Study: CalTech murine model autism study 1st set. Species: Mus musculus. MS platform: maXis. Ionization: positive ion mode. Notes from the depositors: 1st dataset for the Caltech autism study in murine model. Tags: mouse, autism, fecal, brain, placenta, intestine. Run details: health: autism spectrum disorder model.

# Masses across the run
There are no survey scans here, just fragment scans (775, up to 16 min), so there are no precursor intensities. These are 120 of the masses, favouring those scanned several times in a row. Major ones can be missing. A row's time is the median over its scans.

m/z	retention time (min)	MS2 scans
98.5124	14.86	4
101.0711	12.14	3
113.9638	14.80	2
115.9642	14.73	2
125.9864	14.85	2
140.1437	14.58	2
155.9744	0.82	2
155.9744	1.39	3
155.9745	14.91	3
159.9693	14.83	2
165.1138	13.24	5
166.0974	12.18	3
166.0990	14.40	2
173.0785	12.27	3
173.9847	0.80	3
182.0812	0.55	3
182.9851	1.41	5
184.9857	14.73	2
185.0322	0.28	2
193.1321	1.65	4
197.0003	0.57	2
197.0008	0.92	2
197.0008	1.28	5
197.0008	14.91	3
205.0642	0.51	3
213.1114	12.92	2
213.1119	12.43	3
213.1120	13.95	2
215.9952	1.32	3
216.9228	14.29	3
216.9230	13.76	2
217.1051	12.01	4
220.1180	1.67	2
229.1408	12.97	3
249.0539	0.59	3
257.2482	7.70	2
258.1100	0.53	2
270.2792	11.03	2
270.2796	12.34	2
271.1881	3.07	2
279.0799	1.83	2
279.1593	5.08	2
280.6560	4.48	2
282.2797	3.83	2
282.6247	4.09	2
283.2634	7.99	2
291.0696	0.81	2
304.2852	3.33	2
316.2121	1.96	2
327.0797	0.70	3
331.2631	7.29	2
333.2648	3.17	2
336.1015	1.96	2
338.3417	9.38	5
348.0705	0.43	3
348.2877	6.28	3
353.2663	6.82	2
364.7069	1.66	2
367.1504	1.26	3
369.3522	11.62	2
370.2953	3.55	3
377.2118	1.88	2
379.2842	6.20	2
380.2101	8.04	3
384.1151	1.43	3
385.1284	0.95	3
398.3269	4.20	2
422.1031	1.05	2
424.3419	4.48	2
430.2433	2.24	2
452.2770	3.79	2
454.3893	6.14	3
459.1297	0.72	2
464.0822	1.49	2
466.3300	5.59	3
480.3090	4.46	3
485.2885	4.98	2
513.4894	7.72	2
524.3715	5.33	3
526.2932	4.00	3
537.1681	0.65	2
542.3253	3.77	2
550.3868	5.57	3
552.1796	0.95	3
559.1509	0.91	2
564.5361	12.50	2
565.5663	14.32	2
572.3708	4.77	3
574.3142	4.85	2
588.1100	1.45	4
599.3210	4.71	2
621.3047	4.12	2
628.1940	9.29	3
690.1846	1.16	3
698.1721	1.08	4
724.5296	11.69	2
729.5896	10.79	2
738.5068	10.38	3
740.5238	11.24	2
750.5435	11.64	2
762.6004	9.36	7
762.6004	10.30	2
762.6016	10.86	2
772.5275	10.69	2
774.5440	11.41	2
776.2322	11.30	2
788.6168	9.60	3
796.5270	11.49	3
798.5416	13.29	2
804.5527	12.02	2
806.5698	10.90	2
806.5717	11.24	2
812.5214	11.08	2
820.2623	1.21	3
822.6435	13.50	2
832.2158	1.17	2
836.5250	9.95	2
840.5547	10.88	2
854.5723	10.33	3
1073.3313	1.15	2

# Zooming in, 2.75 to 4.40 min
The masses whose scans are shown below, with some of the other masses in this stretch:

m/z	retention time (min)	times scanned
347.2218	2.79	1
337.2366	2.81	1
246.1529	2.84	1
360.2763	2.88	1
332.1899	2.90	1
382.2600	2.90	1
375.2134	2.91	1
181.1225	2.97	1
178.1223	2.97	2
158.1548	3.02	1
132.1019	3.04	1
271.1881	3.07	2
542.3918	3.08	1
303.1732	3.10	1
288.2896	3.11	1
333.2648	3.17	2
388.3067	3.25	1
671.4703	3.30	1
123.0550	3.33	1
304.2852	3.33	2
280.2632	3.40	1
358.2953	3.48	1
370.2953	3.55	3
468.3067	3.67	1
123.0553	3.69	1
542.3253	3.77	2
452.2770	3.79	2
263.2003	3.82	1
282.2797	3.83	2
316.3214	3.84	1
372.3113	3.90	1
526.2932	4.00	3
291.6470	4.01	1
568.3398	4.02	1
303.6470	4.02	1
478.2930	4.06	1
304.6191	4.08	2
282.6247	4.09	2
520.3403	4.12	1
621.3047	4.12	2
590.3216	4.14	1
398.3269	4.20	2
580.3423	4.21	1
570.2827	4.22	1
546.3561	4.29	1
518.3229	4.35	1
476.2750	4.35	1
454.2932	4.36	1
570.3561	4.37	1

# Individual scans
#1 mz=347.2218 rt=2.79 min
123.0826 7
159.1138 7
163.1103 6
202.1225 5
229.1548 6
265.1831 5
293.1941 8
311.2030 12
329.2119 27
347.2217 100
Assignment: The ion is C21H31O4+.

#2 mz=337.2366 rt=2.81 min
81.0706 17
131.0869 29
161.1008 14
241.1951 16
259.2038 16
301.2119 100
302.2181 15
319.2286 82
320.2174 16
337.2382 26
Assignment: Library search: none. No formula scored well. Fragments with one fitting formula: 81.0706 C6H9+.

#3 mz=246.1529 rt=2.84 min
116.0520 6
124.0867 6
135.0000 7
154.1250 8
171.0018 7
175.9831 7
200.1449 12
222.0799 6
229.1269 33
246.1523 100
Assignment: The ion is C12H24NO2S+. A better scan would help confirm this.

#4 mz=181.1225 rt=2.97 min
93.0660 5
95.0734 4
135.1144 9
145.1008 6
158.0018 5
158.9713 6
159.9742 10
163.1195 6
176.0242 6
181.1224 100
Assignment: C11H17O2+; most likely C11H16O2 as [M+H]+. No structure assigned.

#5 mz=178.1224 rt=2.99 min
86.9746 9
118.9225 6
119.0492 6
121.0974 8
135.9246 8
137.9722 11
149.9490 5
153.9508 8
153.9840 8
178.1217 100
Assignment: Tentative composition C11H16NO+.

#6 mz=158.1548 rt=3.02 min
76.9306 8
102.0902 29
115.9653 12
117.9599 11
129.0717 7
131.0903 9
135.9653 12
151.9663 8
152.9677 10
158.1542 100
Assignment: Tentative composition C9H20NO+. A better scan would help confirm this.

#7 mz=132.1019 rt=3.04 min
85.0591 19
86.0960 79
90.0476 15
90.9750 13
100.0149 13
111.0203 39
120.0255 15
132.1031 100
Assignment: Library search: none. No formula scored well. Precursor loses CH2O2 to 86.0960. Fragments with one fitting formula: 86.0960 C5H12N+. Often a marker: 86.0960 (leucine or isoleucine immonium); isomers are possible.

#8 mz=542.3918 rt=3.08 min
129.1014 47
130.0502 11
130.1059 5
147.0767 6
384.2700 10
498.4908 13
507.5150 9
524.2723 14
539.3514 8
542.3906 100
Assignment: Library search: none. No formula scored well. Fragments with one fitting formula: 130.0502 C5H8NO3+.

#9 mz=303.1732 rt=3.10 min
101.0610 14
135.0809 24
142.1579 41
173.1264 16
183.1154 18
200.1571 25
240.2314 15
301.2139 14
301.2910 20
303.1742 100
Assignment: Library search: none. No formula scored well. Fragments with one fitting formula: 142.1579 C9H20N+, 135.0809 C9H11O+.

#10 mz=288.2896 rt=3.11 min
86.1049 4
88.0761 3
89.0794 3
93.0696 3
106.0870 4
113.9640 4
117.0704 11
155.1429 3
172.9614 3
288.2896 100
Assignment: The ion is C17H38NO2+.

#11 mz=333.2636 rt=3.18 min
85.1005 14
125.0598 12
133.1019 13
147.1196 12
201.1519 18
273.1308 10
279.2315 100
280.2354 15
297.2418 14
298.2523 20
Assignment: Tentative composition C18H37O5+. (p = 0.88).
Fragment ions: m/z 297.2418 C18H33O3+; m/z 279.2315 C18H31O2+; m/z 133.1019 C10H13+; m/z 125.0598 C7H9O2+; m/z 85.1005 C6H13+

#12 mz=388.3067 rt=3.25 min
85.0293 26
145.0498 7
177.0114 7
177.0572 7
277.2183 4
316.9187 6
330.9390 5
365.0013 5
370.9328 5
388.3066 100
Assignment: Tentative composition C21H42NO5+.

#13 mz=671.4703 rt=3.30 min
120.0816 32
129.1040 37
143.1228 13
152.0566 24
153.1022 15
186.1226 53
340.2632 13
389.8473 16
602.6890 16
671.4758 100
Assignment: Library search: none. No formula scored well. Fragments with one fitting formula: 153.1022 C8H13N2O+.

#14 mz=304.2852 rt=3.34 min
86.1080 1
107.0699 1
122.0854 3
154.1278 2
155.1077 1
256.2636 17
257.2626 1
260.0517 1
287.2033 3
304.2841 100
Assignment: Tentative composition C17H38NO3+. A better scan would help confirm this. (p = 0.89).
Fragment ions: m/z 304.2841 C17H38NO3+ (precursor); m/z 256.2636 C16H34NO+; m/z 107.0699 C4H11O3+

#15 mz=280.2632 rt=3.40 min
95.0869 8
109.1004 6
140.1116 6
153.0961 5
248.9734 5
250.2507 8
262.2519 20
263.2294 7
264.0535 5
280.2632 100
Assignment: The ion is C18H34NO+.

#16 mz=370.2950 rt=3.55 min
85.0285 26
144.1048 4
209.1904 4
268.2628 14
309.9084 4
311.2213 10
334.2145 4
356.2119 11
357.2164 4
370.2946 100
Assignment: Tentative composition C21H40NO4+. (p = 0.88).
Fragment ions: m/z 370.2946 C21H40NO4+ (precursor); m/z 311.2213 C18H31O4+; m/z 268.2628 C17H34NO+; m/z 209.1904 C14H25O+; m/z 85.0285 C4H5O2+

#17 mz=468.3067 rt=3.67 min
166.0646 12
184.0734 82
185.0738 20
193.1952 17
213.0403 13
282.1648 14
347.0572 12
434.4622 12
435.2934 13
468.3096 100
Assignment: Tentative composition C22H47NO7P+.

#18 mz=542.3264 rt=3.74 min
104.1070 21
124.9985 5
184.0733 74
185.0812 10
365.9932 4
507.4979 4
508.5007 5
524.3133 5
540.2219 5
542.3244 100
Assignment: LPC 20:5, C28H48NO7P, [M+H]+; lysophosphatidylcholine by its class-specific fragments.
Fragment ions: m/z 542.3244 C28H49NO7P+ (precursor); m/z 524.3133 C28H47NO6P+; m/z 185.0812 C9H13O4+; m/z 184.0733 C5H15NO4P+; m/z 124.9985 C2H6O4P+; m/z 104.1070 C5H14NO+

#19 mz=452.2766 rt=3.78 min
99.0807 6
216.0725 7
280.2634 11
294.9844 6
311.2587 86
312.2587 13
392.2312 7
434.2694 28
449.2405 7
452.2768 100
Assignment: LPE 16:1, C21H42NO7P, [M+H]+; lysophosphatidylethanolamine by its class-specific fragments.
Fragment ions: m/z 452.2768 C21H43NO7P+ (precursor); m/z 311.2587 C19H35O3+; m/z 280.2634 C18H34NO+; m/z 99.0807 C6H11O+

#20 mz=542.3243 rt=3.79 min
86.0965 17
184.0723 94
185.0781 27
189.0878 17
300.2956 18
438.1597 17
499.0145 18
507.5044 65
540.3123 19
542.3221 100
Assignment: [M+H]+ of LPC 20:5, C28H48NO7P (rule-based lipid annotation).
Fragment ions: m/z 542.3221 C28H49NO7P+ (precursor); m/z 184.0723 C5H15NO4P+; m/z 86.0965 C5H12N+

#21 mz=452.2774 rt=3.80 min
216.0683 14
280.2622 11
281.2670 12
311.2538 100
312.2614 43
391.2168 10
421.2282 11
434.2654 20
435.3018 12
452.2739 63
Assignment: LPE 16:1, C21H42NO7P, [M+H]+; lysophosphatidylethanolamine by its class-specific fragments.
Fragment ions: m/z 452.2739 C21H43NO7P+ (precursor); m/z 434.2654 C21H41NO6P+; m/z 280.2622 C18H34NO+

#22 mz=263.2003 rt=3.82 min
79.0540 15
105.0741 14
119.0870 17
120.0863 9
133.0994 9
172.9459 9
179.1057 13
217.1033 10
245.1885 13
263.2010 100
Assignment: The ion is C17H27O2+.

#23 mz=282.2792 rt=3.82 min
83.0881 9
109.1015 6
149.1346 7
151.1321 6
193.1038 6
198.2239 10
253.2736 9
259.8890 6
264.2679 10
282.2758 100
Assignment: C18H36NO+; most likely C18H35NO as [M+H]+. No structure assigned.

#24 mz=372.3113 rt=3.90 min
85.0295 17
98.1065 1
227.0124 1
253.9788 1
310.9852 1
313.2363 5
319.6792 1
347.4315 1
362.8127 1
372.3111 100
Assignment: Tentative composition C21H42NO4+.

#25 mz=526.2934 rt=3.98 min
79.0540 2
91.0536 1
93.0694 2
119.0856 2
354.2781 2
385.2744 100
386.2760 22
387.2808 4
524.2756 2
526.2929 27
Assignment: Fragments are those of a lysophosphatidylethanolamine. Mass fits LPE 22:6, C27H44NO7P, as [M+H]+. The chain is known only by its carbons and double bonds.
Fragment ions: m/z 526.2929 C27H45NO7P+ (precursor); m/z 385.2744 C25H37O3+

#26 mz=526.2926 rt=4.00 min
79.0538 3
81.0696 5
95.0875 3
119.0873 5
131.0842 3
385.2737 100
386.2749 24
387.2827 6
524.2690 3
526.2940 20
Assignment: LPE 22:6, C27H44NO7P, [M+H]+; lysophosphatidylethanolamine by its class-specific fragments. Double-bond position and branching are not determined.
Fragment ions: m/z 526.2940 C27H45NO7P+ (precursor); m/z 385.2737 C25H37O3+; m/z 81.0696 C6H9+

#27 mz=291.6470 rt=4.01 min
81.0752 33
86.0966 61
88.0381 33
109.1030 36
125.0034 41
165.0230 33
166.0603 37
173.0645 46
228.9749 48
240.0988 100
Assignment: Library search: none. No formula scored well. Fragments with one fitting formula: 88.0381 C3H6NO2+, 86.0966 C5H12N+. Often a marker: 86.0966 (leucine or isoleucine immonium); isomers are possible.

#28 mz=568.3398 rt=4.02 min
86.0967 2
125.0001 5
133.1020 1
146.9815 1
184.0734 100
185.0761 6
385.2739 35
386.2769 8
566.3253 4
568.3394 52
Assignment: C30H51NO7P+; most likely C30H50NO7P as [M+H]+. No structure assigned. (p = 0.88). Likely class: Glycerophospholipids.
Fragment ions: m/z 568.3394 C30H51NO7P+ (precursor); m/z 385.2739 C25H37O3+; m/z 184.0734 C5H15NO4P+; m/z 125.0001 C2H6O4P+

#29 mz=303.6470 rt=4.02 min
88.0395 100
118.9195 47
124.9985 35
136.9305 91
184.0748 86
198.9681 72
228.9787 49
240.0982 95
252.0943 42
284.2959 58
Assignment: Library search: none. No formula scored well. Fragments with one fitting formula: 88.0395 C3H6NO2+.

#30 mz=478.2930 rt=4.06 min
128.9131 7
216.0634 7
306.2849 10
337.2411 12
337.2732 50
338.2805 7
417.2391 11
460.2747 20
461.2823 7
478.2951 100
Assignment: LPE 18:2, C23H44NO7P, [M+H]+; lysophosphatidylethanolamine by its class-specific fragments.
Fragment ions: m/z 478.2951 C23H45NO7P+ (precursor); m/z 417.2391 C21H38O6P+; m/z 338.2805 C17H41NO3P+; m/z 337.2732 C21H37O3+

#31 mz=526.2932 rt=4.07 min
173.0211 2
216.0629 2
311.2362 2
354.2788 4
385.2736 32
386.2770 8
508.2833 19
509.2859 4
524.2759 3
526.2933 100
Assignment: [M+H]+ of LPE 22:6, C27H44NO7P (rule-based lipid annotation). Double-bond position and branching are not determined.
Fragment ions: m/z 526.2933 C27H45NO7P+ (precursor); m/z 508.2833 C27H43NO6P+; m/z 385.2736 C25H37O3+; m/z 354.2788 C24H36NO+; m/z 311.2362 C22H31O+; m/z 216.0629 C5H15NO6P+; m/z 173.0211 C3H10O6P+

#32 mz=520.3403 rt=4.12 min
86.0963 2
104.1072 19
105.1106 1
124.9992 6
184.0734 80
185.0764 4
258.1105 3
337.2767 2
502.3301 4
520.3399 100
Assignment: [M+H]+ of LPC 18:2, C26H50NO7P (rule-based lipid annotation). The chain is known only by its carbons and double bonds.
Fragment ions: m/z 520.3399 C26H51NO7P+ (precursor); m/z 502.3301 C26H49NO6P+; m/z 184.0734 C5H15NO4P+; m/z 124.9992 C2H6O4P+; m/z 104.1072 C5H14NO+

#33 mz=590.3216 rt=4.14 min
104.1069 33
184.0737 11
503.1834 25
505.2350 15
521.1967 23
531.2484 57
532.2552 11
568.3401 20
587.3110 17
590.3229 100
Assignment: Tentative composition C30H50NNaO7P+. A better scan would help confirm this.

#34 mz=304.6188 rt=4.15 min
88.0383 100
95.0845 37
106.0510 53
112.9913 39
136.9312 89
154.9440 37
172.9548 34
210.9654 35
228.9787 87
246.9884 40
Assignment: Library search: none. No formula scored well. Fragments with one fitting formula: 88.0383 C3H6NO2+.

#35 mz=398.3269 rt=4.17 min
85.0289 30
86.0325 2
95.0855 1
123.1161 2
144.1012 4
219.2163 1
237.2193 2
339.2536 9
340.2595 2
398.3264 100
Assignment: [M+H]+ of CAR 16:1, C23H43NO4 (rule-based lipid annotation).
Fragment ions: m/z 398.3264 C23H44NO4+ (precursor); m/z 339.2536 C20H35O4+; m/z 237.2193 C16H29O+; m/z 144.1012 C7H14NO2+; m/z 123.1161 C9H15+; m/z 85.0289 C4H5O2+

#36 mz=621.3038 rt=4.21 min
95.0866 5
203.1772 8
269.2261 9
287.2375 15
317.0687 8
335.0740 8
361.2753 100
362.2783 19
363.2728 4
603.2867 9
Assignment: The ion is C29H50O12P+.

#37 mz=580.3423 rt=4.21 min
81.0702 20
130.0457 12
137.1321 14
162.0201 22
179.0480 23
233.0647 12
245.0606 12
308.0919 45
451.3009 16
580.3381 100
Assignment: C30H50N3O6S+; most likely C30H49N3O6S as [M+H]+. No structure assigned. (p = 0.74).
Possible structures for C30H49N3O6S [M+H]+ (probability): CC(C)=CCCC(C)=CCCC(C)=CCCC(C)=CCNC(CCC(=O)NC(CS)C(=O)NCC(=O)O)C(=O)O: 39%; CC(C)=CCCC(C)=CCCC(C)=CCCC(C)=CCSCC(NC(=O)CCC(N)C(=O)O)C(=O)NCC(=O)O: 22%; something else: 39%
Fragment ions: m/z 580.3381 C30H50N3O6S+ (precursor); m/z 233.0647 C7H11N3O6+•; m/z 137.1321 C10H17+; m/z 81.0702 C6H9+

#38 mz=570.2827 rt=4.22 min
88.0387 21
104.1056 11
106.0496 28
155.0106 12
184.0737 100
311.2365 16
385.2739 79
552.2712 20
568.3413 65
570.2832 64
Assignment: A weak lead: LPS 22:6, C28H44NO9P, [M+H]+. (p = 0.67).
Fragment ions: m/z 570.2832 C28H45NO9P+ (precursor); m/z 552.2712 C28H43NO8P+; m/z 385.2739 C25H37O3+; m/z 311.2365 C22H31O+; m/z 155.0106 C3H8O5P+; m/z 106.0496 C3H8NO3+; m/z 104.1056 C5H14NO+; m/z 88.0387 C3H6NO2+

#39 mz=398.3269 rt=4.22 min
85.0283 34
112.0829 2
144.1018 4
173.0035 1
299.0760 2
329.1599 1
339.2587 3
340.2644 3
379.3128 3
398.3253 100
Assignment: The ion is C23H44NO4+. (p = 0.99). Likely class: Fatty Acyls.
Fragment ions: m/z 398.3253 C23H44NO4+ (precursor); m/z 144.1018 C7H14NO2+; m/z 85.0283 C4H5O2+

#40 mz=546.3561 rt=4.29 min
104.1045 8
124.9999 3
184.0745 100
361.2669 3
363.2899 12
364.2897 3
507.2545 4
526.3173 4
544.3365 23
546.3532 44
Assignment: C28H53NO7P+; most likely C28H52NO7P as [M+H]+. No structure assigned. A better scan would help confirm this. (p = 0.71).
Fragment ions: m/z 546.3532 C28H53NO7P+ (precursor); m/z 363.2899 C23H39O3+

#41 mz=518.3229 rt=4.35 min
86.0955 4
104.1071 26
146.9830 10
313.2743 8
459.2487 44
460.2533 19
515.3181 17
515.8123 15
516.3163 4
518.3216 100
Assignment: Likely the lipid LPC 16:0 (C24H50NO7P, [M+Na]+). (p = 0.88).
Fragment ions: m/z 518.3216 C24H50NNaO7P+ (precursor); m/z 459.2487 C21H41NaO7P+; m/z 313.2743 C19H37O3+; m/z 146.9830 C4H4O4P+; m/z 104.1071 C5H14NO+; m/z 86.0955 C5H12N+

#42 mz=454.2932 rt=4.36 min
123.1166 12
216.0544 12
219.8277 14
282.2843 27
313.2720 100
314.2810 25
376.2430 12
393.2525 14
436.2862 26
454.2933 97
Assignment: The ion is C21H45NO7P+. (p = 0.98). Likely class: Glycerophospholipids.
Fragment ions: m/z 454.2933 C21H45NO7P+ (precursor); m/z 313.2720 C19H37O3+; m/z 216.0544 C9H13O4P+•; m/z 123.1166 C9H15+

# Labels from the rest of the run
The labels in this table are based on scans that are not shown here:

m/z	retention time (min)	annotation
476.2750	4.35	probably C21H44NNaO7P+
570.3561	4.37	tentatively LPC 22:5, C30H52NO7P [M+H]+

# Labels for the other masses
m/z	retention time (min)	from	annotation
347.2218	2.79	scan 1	probably C21H31O4+
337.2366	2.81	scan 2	not assigned
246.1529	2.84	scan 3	probably C12H24NO2S+
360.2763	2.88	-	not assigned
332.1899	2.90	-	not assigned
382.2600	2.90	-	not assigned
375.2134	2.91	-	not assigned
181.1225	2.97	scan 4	probably C11H16O2 [M+H]+
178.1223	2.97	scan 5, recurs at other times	tentatively C11H16NO+ (perhaps background, or a peak's tail)
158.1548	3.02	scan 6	tentatively C9H20NO+
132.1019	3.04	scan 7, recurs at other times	not assigned (perhaps background, or a peak's tail)
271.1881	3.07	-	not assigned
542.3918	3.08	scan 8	not assigned
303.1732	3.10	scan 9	not assigned
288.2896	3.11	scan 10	probably C17H38NO2+
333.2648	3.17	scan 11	tentatively C18H37O5+
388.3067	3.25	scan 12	tentatively C21H42NO5+
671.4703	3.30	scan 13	not assigned
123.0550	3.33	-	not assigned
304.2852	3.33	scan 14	tentatively C17H38NO3+
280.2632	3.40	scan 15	probably C18H34NO+
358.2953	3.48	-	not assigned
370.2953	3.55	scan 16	tentatively C21H40NO4+
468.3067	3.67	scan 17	tentatively C22H47NO7P+
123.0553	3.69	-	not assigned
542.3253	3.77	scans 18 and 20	LPC 20:5, C28H48NO7P [M+H]+
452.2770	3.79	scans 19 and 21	LPE 16:1, C21H42NO7P [M+H]+
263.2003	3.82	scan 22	probably C17H27O2+
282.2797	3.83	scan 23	probably C18H35NO [M+H]+
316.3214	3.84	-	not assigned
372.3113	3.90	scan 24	tentatively C21H42NO4+
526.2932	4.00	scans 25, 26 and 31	LPE 22:6, C27H44NO7P [M+H]+
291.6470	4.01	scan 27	not assigned
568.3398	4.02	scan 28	probably C30H50NO7P [M+H]+
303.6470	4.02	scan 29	not assigned
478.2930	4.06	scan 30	LPE 18:2, C23H44NO7P [M+H]+
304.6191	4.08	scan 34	not assigned
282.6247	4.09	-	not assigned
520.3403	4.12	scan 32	LPC 18:2, C26H50NO7P [M+H]+
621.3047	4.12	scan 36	probably C29H50O12P+
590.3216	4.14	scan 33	tentatively C30H50NNaO7P+
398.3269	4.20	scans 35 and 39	CAR 16:1, C23H43NO4 [M+H]+
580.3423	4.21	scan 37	probably C30H49N3O6S [M+H]+
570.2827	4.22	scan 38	tentatively LPS 22:6, C28H44NO9P [M+H]+
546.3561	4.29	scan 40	probably C28H52NO7P [M+H]+
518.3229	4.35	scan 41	likely LPC 16:0, C24H50NO7P [M+Na]+
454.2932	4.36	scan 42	C21H45NO7P+